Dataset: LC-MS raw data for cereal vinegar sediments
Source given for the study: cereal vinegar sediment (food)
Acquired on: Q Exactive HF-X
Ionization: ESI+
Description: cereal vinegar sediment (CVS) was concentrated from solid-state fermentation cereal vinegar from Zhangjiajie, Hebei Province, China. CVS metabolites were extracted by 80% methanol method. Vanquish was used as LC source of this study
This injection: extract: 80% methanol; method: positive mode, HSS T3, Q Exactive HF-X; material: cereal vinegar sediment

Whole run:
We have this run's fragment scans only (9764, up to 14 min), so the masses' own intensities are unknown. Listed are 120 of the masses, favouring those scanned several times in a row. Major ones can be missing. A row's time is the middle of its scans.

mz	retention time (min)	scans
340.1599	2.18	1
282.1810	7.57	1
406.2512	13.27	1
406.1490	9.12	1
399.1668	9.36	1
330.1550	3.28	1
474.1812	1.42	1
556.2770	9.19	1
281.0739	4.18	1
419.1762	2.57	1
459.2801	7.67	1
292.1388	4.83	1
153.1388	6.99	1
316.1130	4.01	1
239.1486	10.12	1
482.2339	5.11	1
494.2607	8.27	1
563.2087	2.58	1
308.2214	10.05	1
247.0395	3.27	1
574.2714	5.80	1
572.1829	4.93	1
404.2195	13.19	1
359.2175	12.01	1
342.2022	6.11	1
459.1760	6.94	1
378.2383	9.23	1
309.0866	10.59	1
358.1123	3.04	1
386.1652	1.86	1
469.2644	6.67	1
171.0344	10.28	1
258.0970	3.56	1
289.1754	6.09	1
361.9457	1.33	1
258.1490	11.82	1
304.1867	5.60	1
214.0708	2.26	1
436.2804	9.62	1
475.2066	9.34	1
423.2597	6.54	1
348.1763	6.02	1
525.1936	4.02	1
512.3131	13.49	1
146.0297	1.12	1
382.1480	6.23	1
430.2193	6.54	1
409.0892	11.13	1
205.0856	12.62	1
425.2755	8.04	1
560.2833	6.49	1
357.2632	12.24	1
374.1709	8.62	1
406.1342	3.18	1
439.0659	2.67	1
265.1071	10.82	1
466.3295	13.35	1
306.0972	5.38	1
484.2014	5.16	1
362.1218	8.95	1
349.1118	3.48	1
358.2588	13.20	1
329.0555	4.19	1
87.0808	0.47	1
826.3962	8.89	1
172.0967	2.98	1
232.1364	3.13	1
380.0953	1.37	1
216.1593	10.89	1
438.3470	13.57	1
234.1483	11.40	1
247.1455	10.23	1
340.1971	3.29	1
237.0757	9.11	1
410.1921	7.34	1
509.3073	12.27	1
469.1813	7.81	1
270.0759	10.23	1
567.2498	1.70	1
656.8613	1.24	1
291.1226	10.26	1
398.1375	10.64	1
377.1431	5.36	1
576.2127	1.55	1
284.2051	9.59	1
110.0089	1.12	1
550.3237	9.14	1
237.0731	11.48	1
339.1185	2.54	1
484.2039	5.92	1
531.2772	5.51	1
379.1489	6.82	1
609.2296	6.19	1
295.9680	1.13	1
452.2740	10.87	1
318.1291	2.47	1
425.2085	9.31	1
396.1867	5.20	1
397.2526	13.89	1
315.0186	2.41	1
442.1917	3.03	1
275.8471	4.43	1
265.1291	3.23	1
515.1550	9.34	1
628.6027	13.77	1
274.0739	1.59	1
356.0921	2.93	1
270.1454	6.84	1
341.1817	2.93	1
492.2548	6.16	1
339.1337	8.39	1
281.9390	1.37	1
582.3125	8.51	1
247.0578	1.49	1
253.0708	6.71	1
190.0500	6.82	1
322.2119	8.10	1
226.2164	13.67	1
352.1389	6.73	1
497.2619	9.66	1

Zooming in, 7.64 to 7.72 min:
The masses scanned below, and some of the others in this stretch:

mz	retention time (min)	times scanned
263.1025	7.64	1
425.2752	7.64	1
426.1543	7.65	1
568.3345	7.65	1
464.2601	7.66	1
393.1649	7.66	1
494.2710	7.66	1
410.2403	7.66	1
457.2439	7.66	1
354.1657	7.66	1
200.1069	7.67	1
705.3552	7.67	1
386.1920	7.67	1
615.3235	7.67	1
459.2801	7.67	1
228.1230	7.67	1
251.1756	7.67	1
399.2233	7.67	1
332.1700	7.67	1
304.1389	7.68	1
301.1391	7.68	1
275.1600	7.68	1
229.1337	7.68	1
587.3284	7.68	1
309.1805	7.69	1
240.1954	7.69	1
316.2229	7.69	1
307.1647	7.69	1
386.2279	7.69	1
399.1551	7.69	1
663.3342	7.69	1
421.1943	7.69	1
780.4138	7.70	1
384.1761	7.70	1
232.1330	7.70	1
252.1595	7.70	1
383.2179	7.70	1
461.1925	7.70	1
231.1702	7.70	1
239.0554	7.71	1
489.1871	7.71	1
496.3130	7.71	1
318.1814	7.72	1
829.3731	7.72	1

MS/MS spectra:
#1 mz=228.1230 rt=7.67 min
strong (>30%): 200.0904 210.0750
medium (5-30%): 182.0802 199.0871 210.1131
The ion is C11H18NO4+. Another ion of the same compound would help confirm this.

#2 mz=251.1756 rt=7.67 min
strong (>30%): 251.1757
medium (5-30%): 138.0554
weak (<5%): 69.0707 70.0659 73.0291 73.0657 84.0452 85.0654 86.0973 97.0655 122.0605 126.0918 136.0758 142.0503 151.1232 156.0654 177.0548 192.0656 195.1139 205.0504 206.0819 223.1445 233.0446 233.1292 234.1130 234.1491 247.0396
Best ion formula, uncertain: C14H23N2O2+.
Annotated peaks: 251.1757 = C14H23N2O2+ (precursor); 234.1491 = C14H20NO2+ (loss of NH3); 223.1445 = C12H19N2O2+ (loss of C2H4); 138.0554 = C7H8NO2+ (loss of C7H15N); 126.0918 = C7H12NO+ (loss of C7H11NO); 122.0605 = C7H8NO+ (loss of C7H15NO); 86.0973 = C5H12N+ (loss of C9H11NO2); 73.0657 = C4H9O+ (loss of C10H14N2O); 73.0291 = C3H5O2+ (loss of C11H18N2); 70.0659 = C4H8N+ (loss of C10H15NO2); 69.0707 = C5H9+ (loss of C9H14N2O2)

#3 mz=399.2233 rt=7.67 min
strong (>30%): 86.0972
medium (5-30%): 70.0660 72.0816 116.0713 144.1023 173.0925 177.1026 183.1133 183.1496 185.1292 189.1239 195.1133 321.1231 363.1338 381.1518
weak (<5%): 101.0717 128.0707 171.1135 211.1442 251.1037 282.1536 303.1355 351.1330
C18H31N4O6+; most likely C18H30N4O6 as [M+H]+. No structure assigned.
Annotated peaks: 303.1355 = C16H19N2O4+; 211.1442 = C11H19N2O2+ (loss of C7H12N2O4); 195.1133 = C10H15N2O2+; 189.1239 = C8H17N2O3+; 185.1292 = C9H17N2O2+; 183.1496 = C10H19N2O+; 183.1133 = C9H15N2O2+; 177.1026 = C10H13N2O+; 173.0925 = C7H13N2O3+; 171.1135 = C8H15N2O2+; 144.1023 = C7H14NO2+; 116.0713 = C5H10NO2+; 101.0717 = C4H9N2O+; 86.0972 = C5H12N+; 72.0816 = C4H10N+; 70.0660 = C4H8N+

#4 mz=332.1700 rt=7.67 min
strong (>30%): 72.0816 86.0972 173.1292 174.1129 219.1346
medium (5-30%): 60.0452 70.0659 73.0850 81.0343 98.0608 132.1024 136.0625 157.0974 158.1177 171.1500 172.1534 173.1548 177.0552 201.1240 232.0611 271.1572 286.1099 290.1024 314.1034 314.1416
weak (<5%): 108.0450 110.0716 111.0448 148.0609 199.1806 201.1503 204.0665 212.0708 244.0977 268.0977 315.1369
Best ion formula, uncertain: C15H26NO7+. This spectrum alone may not be enough to confirm it.
Annotated peaks: 201.1503 = C11H21O3+ (loss of C4H5NO4); 177.0552 = C10H9O3+; 174.1129 = C8H16NO3+ (loss of C7H10O4); 173.1548 = C10H21O2+ (loss of C5H5NO5); 158.1177 = C8H16NO2+ (loss of C7H10O5); 81.0343 = C5H5O+

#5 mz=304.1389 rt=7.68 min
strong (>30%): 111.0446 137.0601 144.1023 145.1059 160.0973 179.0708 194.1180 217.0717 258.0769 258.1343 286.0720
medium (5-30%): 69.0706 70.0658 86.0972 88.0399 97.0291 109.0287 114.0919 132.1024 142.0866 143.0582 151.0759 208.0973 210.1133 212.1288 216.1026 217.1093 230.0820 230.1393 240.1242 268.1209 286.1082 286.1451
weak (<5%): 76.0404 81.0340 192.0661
The ion is C13H22NO7+.
Annotated peaks: 258.1343 = C12H20NO5+ (loss of CH2O2); 240.1242 = C12H18NO4+ (loss of CH2O2 + H2O); 230.1393 = C11H20NO4+ (loss of C2H2O3); 217.0717 = C9H13O6+ (loss of C4H9NO); 212.1288 = C11H18NO3+ (loss of C2H4O4); 210.1133 = C11H16NO3+ (loss of C2H6O4); 208.0973 = C11H14NO3+; 194.1180 = C11H16NO2+ (loss of C2H6O5); 192.0661 = C10H10NO3+; 179.0708 = C10H11O3+; 160.0973 = C7H14NO3+ (loss of C6H8O4); 151.0759 = C9H11O2+ (loss of C4H11NO5); 144.1023 = C7H14NO2+ (loss of C6H8O5); 142.0866 = C7H12NO2+ (loss of C6H10O5); 137.0601 = C8H9O2+ (loss of C5H13NO5); 132.1024 = C6H14NO2+ (loss of C7H8O5); 114.0919 = C6H12NO+ (loss of C7H10O6); 111.0446 = C6H7O2+ (loss of C7H15NO5); 109.0287 = C6H5O2+ (loss of C7H17NO5); 97.0291 = C5H5O2+; 88.0399 = C3H6NO2+; 86.0972 = C5H12N+; 81.0340 = C5H5O+; 76.0404 = C2H6NO2+; 70.0658 = C4H8N+; 69.0706 = C5H9+

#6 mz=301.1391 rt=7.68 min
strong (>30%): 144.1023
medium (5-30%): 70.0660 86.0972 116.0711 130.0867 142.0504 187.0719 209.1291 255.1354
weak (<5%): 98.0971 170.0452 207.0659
Best ion formula, uncertain: C13H21N2O6+. Another ion of the same compound would help confirm this.
Annotated peaks: 255.1354 = C12H19N2O4+ (loss of CH2O2); 209.1291 = C11H17N2O2+ (loss of C2H4O4); 187.0719 = C7H11N2O4+ (loss of C6H10O2); 170.0452 = C7H8NO4+ (loss of C6H13NO2); 144.1023 = C7H14NO2+ (loss of C6H7NO4); 142.0504 = C6H8NO3+ (loss of C7H13NO3); 130.0867 = C6H12NO2+ (loss of C7H9NO4); 116.0711 = C5H10NO2+ (loss of C8H11NO4); 86.0972 = C5H12N+; 70.0660 = C4H8N+

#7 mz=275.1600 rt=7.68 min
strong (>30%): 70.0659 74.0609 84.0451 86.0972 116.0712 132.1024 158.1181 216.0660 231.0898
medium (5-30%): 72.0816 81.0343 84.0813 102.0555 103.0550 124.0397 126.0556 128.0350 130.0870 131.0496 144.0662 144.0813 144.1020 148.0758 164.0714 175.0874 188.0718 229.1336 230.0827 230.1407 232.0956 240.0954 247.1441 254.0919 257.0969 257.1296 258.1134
C12H23N2O5+; most likely C12H22N2O5 as [M+H]+. No structure assigned.
Annotated peaks: 230.1407 = C11H20NO4+ (loss of CH3NO); 175.0874 = C10H11N2O+; 164.0714 = C9H10NO2+; 158.1181 = C8H16NO2+ (loss of C4H7NO3); 148.0758 = C9H10NO+; 144.1020 = C7H14NO2+ (loss of C5H9NO3); 144.0813 = C10H10N+; 144.0662 = C6H10NO3+ (loss of C6H13NO2); 132.1024 = C6H14NO2+ (loss of C6H9NO3); 131.0496 = C9H7O+; 130.0870 = C6H12NO2+ (loss of C6H11NO3); 128.0350 = C5H6NO3+ (loss of C7H17NO2); 126.0556 = C6H8NO2+ (loss of C6H15NO3); 124.0397 = C6H6NO2+; 116.0712 = C5H10NO2+ (loss of C7H13NO3); 103.0550 = C8H7+; 102.0555 = C4H8NO2+ (loss of C8H15NO3); 86.0972 = C5H12N+ (loss of C7H11NO5); 84.0813 = C5H10N+ (loss of C7H13NO5); 84.0451 = C4H6NO+ (loss of C8H17NO4); 81.0343 = C5H5O+ (loss of C7H18N2O4); 74.0609 = C3H8NO+; 72.0816 = C4H10N+; 70.0659 = C4H8N+

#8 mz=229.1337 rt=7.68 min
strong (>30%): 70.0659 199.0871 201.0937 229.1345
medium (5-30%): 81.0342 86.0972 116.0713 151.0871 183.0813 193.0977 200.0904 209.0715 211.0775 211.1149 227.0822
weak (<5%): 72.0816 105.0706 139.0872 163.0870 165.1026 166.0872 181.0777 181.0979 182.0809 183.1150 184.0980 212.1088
Losses from the precursor: C6H6 to 151.0871. By mass alone: 151.0871 C8H11N2O+, 139.0872 C7H11N2O+, 105.0706 C8H9+, 86.0972 C5H12N+, 81.0342 C5H5O+, 72.0816 C4H10N+, 70.0659 C4H8N+.

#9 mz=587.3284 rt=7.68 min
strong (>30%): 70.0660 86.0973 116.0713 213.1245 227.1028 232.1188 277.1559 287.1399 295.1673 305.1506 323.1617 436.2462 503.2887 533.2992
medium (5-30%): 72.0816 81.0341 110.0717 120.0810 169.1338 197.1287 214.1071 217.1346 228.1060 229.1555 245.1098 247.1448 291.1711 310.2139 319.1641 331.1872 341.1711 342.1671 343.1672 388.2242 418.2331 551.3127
Losses from the precursor: 3 H2O to 533.2992. By mass alone: 120.0810 C8H10N+, 116.0713 C5H10NO2+, 110.0717 C5H8N3+, 86.0973 C5H12N+, 81.0341 C5H5O+, 72.0816 C4H10N+, 70.0660 C4H8N+. Ranked ion formulas (unconfirmed): C27H47N4O10+ 0.14.

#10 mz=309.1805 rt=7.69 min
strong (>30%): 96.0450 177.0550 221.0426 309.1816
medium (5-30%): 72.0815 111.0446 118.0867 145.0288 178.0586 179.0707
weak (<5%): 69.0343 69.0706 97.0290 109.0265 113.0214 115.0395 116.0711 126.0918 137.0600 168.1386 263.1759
The ion is C16H25N2O4+.
Annotated peaks: 309.1816 = C16H25N2O4+ (precursor); 179.0707 = C10H11O3+ (loss of C6H14N2O); 177.0550 = C10H9O3+ (loss of C6H16N2O); 168.1386 = C10H18NO+ (loss of C6H7NO3); 145.0288 = C9H5O2+; 118.0867 = C5H12NO2+ (loss of C11H13NO2); 111.0446 = C6H7O2+ (loss of C10H18N2O2); 97.0290 = C5H5O2+; 96.0450 = C5H6NO+; 72.0815 = C4H10N+; 69.0343 = C4H5O+

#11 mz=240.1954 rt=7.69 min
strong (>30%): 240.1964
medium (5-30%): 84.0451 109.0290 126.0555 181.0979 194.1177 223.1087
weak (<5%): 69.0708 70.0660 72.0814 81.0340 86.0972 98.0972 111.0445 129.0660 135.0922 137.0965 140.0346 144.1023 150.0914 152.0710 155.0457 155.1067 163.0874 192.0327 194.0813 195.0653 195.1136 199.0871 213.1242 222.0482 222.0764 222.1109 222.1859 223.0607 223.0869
Best ion formula, uncertain: C14H26NO2+. Another ion of the same compound would help confirm this.

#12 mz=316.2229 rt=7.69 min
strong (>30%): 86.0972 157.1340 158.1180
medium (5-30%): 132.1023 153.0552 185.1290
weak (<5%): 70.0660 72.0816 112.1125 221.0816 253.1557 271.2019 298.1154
C15H30N3O4+; most likely C15H29N3O4 as [M+H]+. No structure assigned.
Annotated peaks: 271.2019 = C14H27N2O3+ (loss of CH3NO); 185.1290 = C9H17N2O2+ (loss of C6H13NO2); 158.1180 = C8H16NO2+ (loss of C7H14N2O2); 157.1340 = C8H17N2O+ (loss of C7H13NO3); 153.0552 = C8H9O3+; 132.1023 = C6H14NO2+ (loss of C9H16N2O2); 112.1125 = C7H14N+; 86.0972 = C5H12N+

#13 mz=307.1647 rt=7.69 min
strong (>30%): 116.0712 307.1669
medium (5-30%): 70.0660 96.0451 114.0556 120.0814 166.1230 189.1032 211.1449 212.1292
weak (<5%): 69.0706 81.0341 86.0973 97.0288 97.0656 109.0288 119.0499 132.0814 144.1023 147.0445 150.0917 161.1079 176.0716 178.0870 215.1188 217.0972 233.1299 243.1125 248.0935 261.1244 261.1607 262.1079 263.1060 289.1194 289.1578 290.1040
The ion is C16H23N2O4+. Class: Carboxylic acids and derivatives.
Annotated peaks: 307.1669 = C16H23N2O4+ (precursor); 262.1079 = C14H16NO4+ (loss of C2H7N); 261.1607 = C15H21N2O2+ (loss of CH2O2); 261.1244 = C14H17N2O3+ (loss of C2H6O); 248.0935 = C13H14NO4+ (loss of C3H9N); 233.1299 = C13H17N2O2+ (loss of C3H6O2); 217.0972 = C12H13N2O2+ (loss of C4H10O2); 215.1188 = C13H15N2O+ (loss of C3H8O3); 212.1292 = C11H18NO3+ (loss of C5H5NO); 211.1449 = C11H19N2O2+ (loss of C5H4O2); 189.1032 = C11H13N2O+ (loss of C5H10O3); 178.0870 = C10H12NO2+ (loss of C6H11NO2); 176.0716 = C10H10NO2+ (loss of C6H13NO2); 166.1230 = C10H16NO+ (loss of C6H7NO3); 161.1079 = C10H13N2+ (loss of C6H10O4); 150.0917 = C9H12NO+ (loss of C7H11NO3); 147.0445 = C9H7O2+ (loss of C7H16N2O2); 144.1023 = C7H14NO2+ (loss of C9H9NO2); 132.0814 = C9H10N+ (loss of C7H13NO4); 120.0814 = C8H10N+ (loss of C8H13NO4); 119.0499 = C8H7O+ (loss of C8H16N2O3); 116.0712 = C5H10NO2+ (loss of C11H13NO2); 114.0556 = C5H8NO2+ (loss of C11H15NO2); 109.0288 = C6H5O2+ (loss of C10H18N2O2); 97.0656 = C6H9O+; 97.0288 = C5H5O2+; 96.0451 = C5H6NO+; 86.0973 = C5H12N+; 81.0341 = C5H5O+; 70.0660 = C4H8N+; 69.0706 = C5H9+

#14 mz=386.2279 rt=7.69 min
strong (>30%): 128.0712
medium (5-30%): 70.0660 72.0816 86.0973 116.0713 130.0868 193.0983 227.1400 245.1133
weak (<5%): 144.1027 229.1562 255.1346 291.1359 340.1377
The ion is C18H32N3O6+.
Annotated peaks: 255.1346 = C12H19N2O4+ (loss of C6H13NO2); 227.1400 = C11H19N2O3+ (loss of C7H13NO3); 193.0983 = C10H13N2O2+ (loss of C8H19NO4); 130.0868 = C6H12NO2+; 128.0712 = C6H10NO2+; 116.0713 = C5H10NO2+; 86.0973 = C5H12N+; 72.0816 = C4H10N+; 70.0660 = C4H8N+

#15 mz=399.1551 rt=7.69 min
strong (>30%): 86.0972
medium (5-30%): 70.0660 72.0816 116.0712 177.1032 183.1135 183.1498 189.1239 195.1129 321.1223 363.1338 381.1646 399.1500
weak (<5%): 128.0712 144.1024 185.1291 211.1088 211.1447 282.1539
Ranked ion formulas (unconfirmed): C21H23N2O6+ 0.65. If right, neutral C21H22N2O6, [M+H]+. Assuming C21H23N2O6+: assigned ions: 195.1129 C10H15N2O2+, 185.1291 C9H17N2O2+, 183.1135 C9H15N2O2+, 177.1032 C10H13N2O+, 116.0712 C5H10NO2+, 86.0972 C5H12N+, 72.0816 C4H10N+, 70.0660 C4H8N+.

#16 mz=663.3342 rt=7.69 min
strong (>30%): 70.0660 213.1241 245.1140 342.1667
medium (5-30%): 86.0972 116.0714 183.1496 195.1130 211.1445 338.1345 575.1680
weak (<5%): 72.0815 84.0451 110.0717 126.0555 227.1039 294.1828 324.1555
By mass alone: 116.0714 C5H10NO2+, 86.0972 C5H12N+, 70.0660 C4H8N+.

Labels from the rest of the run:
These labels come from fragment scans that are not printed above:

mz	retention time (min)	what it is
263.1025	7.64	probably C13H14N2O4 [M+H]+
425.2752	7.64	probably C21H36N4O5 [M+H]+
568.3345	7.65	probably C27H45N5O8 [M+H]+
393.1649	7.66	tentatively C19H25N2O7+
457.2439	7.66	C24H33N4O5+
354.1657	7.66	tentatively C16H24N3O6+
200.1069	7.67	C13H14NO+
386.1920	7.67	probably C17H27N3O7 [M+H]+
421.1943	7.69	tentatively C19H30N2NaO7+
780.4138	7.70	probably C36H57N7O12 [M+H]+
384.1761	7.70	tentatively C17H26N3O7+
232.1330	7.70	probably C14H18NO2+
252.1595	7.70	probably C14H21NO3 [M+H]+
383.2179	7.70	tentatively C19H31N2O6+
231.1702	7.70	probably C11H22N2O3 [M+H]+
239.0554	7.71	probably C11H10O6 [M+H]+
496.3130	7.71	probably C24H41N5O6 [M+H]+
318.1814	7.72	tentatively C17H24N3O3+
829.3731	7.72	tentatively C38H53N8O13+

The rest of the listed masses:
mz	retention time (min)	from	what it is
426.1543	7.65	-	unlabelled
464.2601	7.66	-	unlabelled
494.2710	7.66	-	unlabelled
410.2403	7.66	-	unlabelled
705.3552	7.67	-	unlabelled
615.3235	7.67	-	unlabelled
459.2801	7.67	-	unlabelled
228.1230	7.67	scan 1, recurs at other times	probably C11H18NO4+ (perhaps background, or a peak's tail)
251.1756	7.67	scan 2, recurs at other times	tentatively C14H23N2O2+ (perhaps background, or a peak's tail)
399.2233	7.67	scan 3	probably C18H30N4O6 [M+H]+
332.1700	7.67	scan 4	tentatively C15H26NO7+
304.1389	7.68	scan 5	C13H22NO7+
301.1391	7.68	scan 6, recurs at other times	tentatively C13H21N2O6+ (perhaps background, or a peak's tail)
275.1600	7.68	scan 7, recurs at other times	probably C12H22N2O5 [M+H]+ (perhaps background, or a peak's tail)
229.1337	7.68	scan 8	unlabelled
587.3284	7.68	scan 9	unlabelled
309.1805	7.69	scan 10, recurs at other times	C16H25N2O4+ (perhaps background, or a peak's tail)
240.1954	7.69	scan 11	tentatively C14H26NO2+
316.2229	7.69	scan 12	probably C15H29N3O4 [M+H]+
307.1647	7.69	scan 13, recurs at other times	C16H23N2O4+ (perhaps background, or a peak's tail)
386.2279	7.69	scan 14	C18H32N3O6+
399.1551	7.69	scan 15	unlabelled
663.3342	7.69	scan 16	unlabelled
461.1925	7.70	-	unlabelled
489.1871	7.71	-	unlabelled